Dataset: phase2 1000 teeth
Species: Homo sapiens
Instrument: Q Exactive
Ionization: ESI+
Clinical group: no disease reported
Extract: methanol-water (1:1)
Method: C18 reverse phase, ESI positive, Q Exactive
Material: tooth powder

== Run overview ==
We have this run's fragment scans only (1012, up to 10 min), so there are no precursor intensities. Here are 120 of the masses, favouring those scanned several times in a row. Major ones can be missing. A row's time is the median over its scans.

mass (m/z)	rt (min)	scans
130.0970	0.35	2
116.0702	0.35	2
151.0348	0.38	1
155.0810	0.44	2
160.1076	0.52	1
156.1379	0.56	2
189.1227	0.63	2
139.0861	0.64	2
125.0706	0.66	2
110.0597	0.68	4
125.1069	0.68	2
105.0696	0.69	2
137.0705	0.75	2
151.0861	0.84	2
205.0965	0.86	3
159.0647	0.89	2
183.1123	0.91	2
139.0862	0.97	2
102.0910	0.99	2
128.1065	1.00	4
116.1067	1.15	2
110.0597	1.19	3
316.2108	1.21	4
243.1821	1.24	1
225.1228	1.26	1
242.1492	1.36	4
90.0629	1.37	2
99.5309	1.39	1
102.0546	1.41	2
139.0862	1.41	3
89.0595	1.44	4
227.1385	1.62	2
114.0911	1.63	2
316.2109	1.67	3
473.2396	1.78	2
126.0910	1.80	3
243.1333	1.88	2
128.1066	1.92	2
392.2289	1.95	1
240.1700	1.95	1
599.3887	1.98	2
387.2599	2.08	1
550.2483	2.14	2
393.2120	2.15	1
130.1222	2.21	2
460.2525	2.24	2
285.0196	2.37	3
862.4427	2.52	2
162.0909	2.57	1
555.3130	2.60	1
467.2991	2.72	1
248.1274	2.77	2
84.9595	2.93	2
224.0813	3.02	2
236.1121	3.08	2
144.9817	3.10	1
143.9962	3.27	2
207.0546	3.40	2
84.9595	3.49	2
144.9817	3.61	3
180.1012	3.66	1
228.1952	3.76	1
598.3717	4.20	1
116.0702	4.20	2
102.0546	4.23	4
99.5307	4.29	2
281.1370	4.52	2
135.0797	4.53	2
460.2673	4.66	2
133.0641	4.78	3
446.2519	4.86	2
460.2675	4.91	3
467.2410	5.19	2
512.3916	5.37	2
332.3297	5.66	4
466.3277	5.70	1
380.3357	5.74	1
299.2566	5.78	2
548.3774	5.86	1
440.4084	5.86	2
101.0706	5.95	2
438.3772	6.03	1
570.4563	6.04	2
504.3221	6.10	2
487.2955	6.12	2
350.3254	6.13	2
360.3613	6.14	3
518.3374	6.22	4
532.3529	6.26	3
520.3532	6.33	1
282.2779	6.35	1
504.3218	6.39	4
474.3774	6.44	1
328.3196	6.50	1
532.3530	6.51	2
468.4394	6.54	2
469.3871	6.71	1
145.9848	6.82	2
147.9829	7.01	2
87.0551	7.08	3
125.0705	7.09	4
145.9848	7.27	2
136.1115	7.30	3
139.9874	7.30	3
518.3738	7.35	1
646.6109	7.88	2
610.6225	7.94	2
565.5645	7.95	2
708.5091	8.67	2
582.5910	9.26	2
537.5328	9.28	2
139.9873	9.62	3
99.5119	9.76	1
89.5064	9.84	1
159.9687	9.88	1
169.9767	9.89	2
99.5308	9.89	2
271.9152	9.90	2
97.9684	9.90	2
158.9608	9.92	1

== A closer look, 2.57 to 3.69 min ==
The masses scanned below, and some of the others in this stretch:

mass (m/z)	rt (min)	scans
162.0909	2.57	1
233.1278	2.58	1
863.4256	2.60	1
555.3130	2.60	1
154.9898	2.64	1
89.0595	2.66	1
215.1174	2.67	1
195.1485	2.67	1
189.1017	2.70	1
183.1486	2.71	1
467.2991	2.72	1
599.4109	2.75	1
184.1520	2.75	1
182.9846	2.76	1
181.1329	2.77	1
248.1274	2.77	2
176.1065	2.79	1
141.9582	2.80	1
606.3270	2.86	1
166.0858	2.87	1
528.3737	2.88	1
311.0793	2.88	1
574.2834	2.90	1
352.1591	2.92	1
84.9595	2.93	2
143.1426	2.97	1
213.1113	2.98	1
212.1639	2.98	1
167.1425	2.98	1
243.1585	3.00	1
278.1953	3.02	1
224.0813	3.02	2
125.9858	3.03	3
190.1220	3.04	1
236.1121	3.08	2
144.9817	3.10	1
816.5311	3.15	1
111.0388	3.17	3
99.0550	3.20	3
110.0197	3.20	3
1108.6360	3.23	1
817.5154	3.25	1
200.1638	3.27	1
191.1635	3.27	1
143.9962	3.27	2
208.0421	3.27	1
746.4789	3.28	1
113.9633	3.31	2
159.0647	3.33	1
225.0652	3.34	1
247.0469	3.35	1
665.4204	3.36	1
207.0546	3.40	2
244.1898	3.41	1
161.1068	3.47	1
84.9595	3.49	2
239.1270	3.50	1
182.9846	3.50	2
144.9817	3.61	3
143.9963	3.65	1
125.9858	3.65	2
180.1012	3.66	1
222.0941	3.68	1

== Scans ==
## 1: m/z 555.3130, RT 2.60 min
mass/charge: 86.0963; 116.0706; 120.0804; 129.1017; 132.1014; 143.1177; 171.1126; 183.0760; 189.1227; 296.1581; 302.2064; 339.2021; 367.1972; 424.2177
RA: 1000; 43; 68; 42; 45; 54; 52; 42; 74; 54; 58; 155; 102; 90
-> C25H43N6O8+; most likely C25H42N6O8 as [M+H]+. No structure assigned.
Peak formulas, by exact mass:
- 86.0963 = C5H12N+
- 116.0706 = C5H10NO2+
- 120.0804 = C8H10N+
- 129.1017 = C6H13N2O+
- 132.1014 = C6H14NO2+
- 143.1177 = C7H15N2O+
- 171.1126 = C8H15N2O2+
- 183.0760 = C8H11N2O3+
- 189.1227 = C8H17N2O3+
- 302.2064 = C14H28N3O4+
- 339.2021 = C16H27N4O4+
- 367.1972 = C17H27N4O5+
- 424.2177 = C19H30N5O6+

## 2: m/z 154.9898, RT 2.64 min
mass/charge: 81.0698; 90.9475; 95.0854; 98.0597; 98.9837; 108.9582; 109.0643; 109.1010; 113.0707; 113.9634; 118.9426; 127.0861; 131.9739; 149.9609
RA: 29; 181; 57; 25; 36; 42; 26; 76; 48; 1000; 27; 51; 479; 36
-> Reads as inorganic or metal-containing ion.

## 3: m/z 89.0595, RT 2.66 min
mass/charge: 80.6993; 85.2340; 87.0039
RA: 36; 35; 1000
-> Tentative composition C4H9O2+. A better scan would help confirm this.

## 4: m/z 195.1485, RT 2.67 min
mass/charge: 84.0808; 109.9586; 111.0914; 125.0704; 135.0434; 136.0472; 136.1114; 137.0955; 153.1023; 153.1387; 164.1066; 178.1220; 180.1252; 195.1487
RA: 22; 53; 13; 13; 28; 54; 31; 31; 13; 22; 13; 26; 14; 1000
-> Tentative composition C11H19N2O+.
Peak formulas, by exact mass:
- 84.0808 = C5H10N+
- 111.0914 = C6H11N2+ (loss of C5H8O)
- 125.0704 = C6H9N2O+ (loss of C5H10)
- 136.1114 = C9H14N+ (loss of C2H5NO)
- 137.0955 = C9H13O+ (loss of C2H6N2)
- 153.1023 = C8H13N2O+ (loss of C3H6)
- 153.1387 = C9H17N2+ (loss of C2H2O)
- 164.1066 = C10H14NO+ (loss of CH5N)
- 178.1220 = C11H16NO+ (loss of NH3)
- 180.1252 = C10H16N2O+•
- 195.1487 = precursor

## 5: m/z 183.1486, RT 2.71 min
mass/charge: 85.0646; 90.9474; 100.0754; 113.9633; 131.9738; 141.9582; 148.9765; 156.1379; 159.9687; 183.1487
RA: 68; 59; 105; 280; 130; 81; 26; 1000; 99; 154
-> C10H19N2O+; most likely C10H18N2O as [M+H]+. No structure assigned. A better scan would help confirm this.
Peak formulas, by exact mass:
- 85.0646 = C5H9O+ (loss of C5H10N2)
- 100.0754 = C5H10NO+ (loss of C5H9N)
- 156.1379 = C9H18NO+ (loss of HCN)
- 183.1487 = precursor

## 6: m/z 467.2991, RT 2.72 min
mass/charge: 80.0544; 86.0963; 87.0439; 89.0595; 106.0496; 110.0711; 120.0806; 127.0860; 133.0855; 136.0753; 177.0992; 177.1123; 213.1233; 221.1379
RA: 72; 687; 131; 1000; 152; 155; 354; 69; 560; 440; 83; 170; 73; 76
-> Low-mass fragments fit 136.0753 C8H10NO+, 133.0855 C6H13O3+, 127.0860 C6H11N2O+, 120.0806 C8H10N+, 110.0711 C5H8N3+, 106.0496 C3H8NO3+, 89.0595 C4H9O2+, 87.0439 C4H7O2+, 86.0963 C5H12N+.

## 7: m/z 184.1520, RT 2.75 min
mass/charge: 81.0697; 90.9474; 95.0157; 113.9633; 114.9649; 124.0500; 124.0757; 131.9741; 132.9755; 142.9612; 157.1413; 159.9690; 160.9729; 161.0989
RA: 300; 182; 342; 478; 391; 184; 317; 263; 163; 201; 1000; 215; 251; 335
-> Tentative composition C10H19N2O+. The selected precursor is its M+1 isotope peak.

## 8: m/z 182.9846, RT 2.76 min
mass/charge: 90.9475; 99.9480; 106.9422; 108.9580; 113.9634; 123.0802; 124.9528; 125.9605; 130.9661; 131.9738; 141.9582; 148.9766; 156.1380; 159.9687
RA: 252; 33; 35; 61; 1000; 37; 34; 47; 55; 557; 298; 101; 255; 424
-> Reads as inorganic or metal-containing ion.

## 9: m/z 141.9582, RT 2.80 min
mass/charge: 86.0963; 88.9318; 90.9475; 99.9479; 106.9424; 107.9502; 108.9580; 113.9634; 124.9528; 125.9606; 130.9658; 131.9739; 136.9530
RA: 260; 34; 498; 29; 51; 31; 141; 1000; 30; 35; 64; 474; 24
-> Reads as inorganic or metal-containing ion.

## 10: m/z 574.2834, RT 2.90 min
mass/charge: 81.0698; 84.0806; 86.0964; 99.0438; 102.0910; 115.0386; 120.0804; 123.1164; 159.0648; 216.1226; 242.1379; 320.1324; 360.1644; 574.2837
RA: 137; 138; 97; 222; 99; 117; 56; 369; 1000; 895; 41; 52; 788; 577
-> Tentative composition C27H44NO12+.
Peak formulas, by exact mass:
- 81.0698 = C6H9+
- 84.0806 = C5H10N+
- 86.0964 = C5H12N+
- 99.0438 = C5H7O2+
- 102.0910 = C5H12NO+
- 115.0386 = C5H7O3+
- 120.0804 = C8H10N+
- 123.1164 = C9H15+
- 159.0648 = C7H11O4+
- 216.1226 = C10H18NO4+
- 242.1379 = C12H20NO4+
- 320.1324 = C13H22NO8+
- 360.1644 = C16H26NO8+
- 574.2837 = precursor

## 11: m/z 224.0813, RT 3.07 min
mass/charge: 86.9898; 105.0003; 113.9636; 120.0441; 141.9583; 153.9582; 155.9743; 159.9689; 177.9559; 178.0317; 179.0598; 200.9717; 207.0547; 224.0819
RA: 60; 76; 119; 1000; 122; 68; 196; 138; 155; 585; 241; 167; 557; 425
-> [M+H]+ of C13H9N3O; best candidate, uncertain: phenazine-1-carboxamide, NC(=O)c1cccc2nc3ccccc3nc12. A better scan would help confirm this.
Peak formulas, by exact mass:
- 120.0441 = C7H6NO+
- 179.0598 = C12H7N2+ (loss of CH3NO)
- 207.0547 = C13H7N2O+ (loss of NH3)
- 224.0819 = precursor
Structure candidates for C13H9N3O [M+H]+, most likely first:
- phenazine-1-carboxamide, NC(=O)c1cccc2nc3ccccc3nc12 (0.61)
- none of these (0.39)

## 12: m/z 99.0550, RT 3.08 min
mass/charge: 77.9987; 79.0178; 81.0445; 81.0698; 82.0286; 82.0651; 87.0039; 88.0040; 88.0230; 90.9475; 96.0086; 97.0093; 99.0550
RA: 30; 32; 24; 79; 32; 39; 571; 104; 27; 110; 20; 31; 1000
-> Ion formula C4H7N2O+; adduct and structure open. A better scan would help confirm this.

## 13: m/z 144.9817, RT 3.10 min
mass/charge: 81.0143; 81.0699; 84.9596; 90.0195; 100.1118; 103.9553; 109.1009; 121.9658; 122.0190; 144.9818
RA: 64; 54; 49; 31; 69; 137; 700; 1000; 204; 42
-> Tentative composition C5H2N2NaS+. Much of the strong signal is not assigned to this ion.

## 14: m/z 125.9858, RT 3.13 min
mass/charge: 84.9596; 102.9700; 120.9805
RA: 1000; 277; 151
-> Reads as calcium adduct ion (CaC3H4NO2+).

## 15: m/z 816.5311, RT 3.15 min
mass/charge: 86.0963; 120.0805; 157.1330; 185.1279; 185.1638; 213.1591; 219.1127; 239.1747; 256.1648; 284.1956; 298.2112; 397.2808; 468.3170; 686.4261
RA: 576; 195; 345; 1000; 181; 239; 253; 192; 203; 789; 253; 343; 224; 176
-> Tentative composition C41H70N9O8+. Class: Carboxylic acids and derivatives.
Peak formulas, by exact mass:
- 86.0963 = C5H12N+
- 120.0805 = C8H10N+
- 157.1330 = C8H17N2O+
- 185.1279 = C9H17N2O2+
- 185.1638 = C10H21N2O+
- 213.1591 = C11H21N2O2+
- 219.1127 = C12H15N2O2+
- 239.1747 = C13H23N2O2+
- 256.1648 = C12H22N3O3+
- 284.1956 = C14H26N3O3+
- 298.2112 = C15H28N3O3+

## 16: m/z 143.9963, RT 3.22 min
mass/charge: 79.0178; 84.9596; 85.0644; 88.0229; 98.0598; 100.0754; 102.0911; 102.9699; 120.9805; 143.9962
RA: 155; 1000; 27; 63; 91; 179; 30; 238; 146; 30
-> Reads as calcium adduct ion (CaC3H6NO3+).

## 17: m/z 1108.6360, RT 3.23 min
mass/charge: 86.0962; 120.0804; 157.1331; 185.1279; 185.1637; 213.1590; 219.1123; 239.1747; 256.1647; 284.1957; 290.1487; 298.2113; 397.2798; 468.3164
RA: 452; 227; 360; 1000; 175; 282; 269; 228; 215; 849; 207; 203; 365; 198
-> Low-mass fragments fit 157.1331 C8H17N2O+, 120.0804 C8H10N+, 86.0962 C5H12N+.

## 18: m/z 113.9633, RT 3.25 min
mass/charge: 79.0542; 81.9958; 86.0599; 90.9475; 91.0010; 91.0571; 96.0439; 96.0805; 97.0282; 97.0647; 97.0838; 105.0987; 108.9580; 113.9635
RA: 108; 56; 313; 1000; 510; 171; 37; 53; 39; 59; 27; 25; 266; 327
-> No annotation.

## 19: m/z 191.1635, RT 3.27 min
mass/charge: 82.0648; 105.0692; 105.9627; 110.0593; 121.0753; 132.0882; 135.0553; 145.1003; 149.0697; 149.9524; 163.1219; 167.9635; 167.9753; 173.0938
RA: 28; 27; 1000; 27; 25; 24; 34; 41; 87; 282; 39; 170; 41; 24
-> Ion formula C10H23O3+; adduct and structure open. A better scan would help confirm this.

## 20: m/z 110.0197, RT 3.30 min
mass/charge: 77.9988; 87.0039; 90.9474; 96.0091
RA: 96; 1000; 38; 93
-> Reads as inorganic or metal-containing ion.

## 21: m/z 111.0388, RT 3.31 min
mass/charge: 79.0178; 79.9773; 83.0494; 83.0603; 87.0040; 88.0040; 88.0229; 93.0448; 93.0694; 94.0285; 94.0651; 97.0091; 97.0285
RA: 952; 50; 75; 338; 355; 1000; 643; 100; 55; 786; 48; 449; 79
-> No confident match or formula.

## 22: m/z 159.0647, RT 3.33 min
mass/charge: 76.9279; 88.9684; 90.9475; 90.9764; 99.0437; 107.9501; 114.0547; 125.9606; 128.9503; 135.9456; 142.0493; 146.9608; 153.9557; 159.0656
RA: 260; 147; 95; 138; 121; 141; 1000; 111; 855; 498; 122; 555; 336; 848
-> Reads as inorganic or metal-containing ion. A better scan would help confirm this.

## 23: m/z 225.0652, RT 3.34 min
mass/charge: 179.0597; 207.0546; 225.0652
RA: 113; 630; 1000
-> Likely phenazine-1-carboxylic acid, O=C(O)c1cccc2nc3ccccc3nc12 (C13H8N2O2, [M+H]+). Class: Diazanaphthalenes.
Peak formulas, by exact mass:
- 179.0597 = C12H7N2+ (loss of CH2O2)
- 207.0546 = C13H7N2O+ (loss of H2O)
- 225.0652 = precursor
Structure candidates for C13H8N2O2 [M+H]+, most likely first:
- phenazine-1-carboxylic acid, O=C(O)c1cccc2nc3ccccc3nc12 (0.90)
- none of these (0.10)

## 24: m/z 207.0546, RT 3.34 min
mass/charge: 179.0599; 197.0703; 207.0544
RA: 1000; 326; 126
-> Comes out with scan 23, and together they fit one molecule, C13H8N2O2, as [M+H]+ there and [M+H-H2O]+ here. Likely phenazine-1-carboxylic acid, O=C(O)c1cccc2nc3ccccc3nc12 (C13H8N2O2, [M+H-H2O]+).
Peak formulas, by exact mass:
- 179.0599 = C12H7N2+ (loss of CO)
- 207.0544 = precursor
Structure candidates for C13H8N2O2 [M+H-H2O]+, most likely first:
- phenazine-1-carboxylic acid, O=C(O)c1cccc2nc3ccccc3nc12 (0.80)
- none of these (0.20)

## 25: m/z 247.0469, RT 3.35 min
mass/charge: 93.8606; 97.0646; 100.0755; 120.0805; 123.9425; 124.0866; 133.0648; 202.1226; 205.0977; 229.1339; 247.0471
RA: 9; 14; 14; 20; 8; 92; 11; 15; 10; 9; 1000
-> Elutes with scan 23, and the two masses fit one molecule, C13H8N2O2, as [M+H]+ there and [M+Na]+ here. So this ion is probably C13H8N2NaO2+.

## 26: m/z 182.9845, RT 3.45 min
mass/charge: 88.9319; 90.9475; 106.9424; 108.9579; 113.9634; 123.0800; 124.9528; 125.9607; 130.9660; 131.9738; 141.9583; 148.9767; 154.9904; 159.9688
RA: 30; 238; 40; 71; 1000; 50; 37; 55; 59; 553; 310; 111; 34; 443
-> Reads as inorganic or metal-containing ion.

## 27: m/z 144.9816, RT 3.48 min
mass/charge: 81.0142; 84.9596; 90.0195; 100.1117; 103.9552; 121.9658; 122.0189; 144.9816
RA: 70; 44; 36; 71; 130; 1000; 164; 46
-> Reads as inorganic or metal-containing ion.

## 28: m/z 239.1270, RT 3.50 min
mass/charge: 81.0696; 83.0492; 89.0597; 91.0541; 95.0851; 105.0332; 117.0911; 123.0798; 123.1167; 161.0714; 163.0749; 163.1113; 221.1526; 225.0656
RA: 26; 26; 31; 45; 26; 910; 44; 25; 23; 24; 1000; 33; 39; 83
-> Ranked ion formulas (unconfirmed): C13H19O4+ 0.68. Top candidate: [M+H]+ of C13H18O4. If C13H19O4+: peaks explained: 163.0749 C10H11O2+, 117.0911 C6H13O2+, 105.0332 C7H5O+, 91.0541 C7H7+.

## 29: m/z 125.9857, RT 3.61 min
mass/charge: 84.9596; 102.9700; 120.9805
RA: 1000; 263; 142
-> Reads as calcium adduct ion (CaC3H4NO2+).

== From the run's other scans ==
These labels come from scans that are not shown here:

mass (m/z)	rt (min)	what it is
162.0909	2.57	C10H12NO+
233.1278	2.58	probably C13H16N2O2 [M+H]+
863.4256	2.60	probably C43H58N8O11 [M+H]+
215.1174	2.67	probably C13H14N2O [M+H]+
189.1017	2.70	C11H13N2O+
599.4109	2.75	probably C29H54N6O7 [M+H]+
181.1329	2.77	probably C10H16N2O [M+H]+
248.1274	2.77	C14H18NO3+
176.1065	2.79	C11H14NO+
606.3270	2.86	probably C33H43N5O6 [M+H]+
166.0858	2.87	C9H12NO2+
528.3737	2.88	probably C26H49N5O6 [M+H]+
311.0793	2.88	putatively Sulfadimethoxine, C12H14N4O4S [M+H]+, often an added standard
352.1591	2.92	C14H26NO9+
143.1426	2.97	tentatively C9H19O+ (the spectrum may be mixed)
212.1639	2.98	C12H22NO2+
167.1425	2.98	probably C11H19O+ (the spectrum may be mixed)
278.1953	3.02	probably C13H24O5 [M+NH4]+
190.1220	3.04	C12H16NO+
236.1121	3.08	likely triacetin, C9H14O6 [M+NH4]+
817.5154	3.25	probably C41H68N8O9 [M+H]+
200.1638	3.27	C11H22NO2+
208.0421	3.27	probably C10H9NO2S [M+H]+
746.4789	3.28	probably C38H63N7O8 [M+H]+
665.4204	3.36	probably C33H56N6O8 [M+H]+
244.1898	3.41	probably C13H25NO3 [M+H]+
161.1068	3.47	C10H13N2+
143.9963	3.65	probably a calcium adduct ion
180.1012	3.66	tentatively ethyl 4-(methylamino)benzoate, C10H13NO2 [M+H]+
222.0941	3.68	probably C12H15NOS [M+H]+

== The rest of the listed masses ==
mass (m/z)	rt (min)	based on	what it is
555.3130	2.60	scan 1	probably C25H42N6O8 [M+H]+
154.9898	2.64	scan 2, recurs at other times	probably an inorganic or metal-containing ion (perhaps background, or a peak's tail)
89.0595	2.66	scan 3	tentatively C4H9O2+
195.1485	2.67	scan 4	tentatively C11H19N2O+
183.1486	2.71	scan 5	probably C10H18N2O [M+H]+
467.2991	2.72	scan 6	no label
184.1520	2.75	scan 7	perhaps an isotope peak of C10H19N2O+
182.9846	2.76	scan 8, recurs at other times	probably an inorganic or metal-containing ion (perhaps background, or a peak's tail)
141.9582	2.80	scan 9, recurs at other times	probably an inorganic or metal-containing ion (perhaps background, or a peak's tail)
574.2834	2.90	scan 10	tentatively C27H44NO12+
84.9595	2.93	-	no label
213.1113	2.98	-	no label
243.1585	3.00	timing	probably [M+H-H2O]+ of the molecule that gives 278.1953 (C13H24O5)
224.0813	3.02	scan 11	tentatively phenazine-1-carboxamide, C13H9N3O [M+H]+
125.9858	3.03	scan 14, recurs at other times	probably a calcium adduct ion (perhaps background, or a peak's tail)
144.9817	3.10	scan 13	tentatively C5H2N2NaS+ (the spectrum may be mixed)
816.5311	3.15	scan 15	tentatively C41H70N9O8+
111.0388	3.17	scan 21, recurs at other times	no label (perhaps background, or a peak's tail)
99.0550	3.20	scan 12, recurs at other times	probably C4H7N2O+ (perhaps background, or a peak's tail)
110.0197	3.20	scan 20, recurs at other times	probably an inorganic or metal-containing ion (perhaps background, or a peak's tail)
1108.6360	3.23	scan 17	no label
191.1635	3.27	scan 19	probably C10H23O3+
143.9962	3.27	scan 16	probably a calcium adduct ion
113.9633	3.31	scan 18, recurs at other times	no label (perhaps background, or a peak's tail)
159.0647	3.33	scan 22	probably an inorganic or metal-containing ion
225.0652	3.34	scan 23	likely phenazine-1-carboxylic acid, C13H8N2O2 [M+H]+
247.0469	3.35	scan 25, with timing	probably [M+Na]+ of the molecule that gives 225.0652 (likely phenazine-1-carboxylic acid)
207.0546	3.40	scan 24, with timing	probably [M+H-H2O]+ of the molecule that gives 225.0652 (likely phenazine-1-carboxylic acid)
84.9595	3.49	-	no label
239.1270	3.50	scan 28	no label
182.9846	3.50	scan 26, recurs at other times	probably an inorganic or metal-containing ion (perhaps background, or a peak's tail)
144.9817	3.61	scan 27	probably an inorganic or metal-containing ion
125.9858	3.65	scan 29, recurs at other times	probably a calcium adduct ion (perhaps background, or a peak's tail)

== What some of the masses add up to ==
- At 3.02 min, 2 masses probably come from one molecule, C13H24O5: 278.1953 [M+NH4]+ and 243.1585 [M+H-H2O]+.
- At 3.34 min, 3 masses probably come from one molecule, likely phenazine-1-carboxylic acid (C13H8N2O2): 225.0652 [M+H]+, 247.0469 [M+Na]+ and 207.0546 [M+H-H2O]+.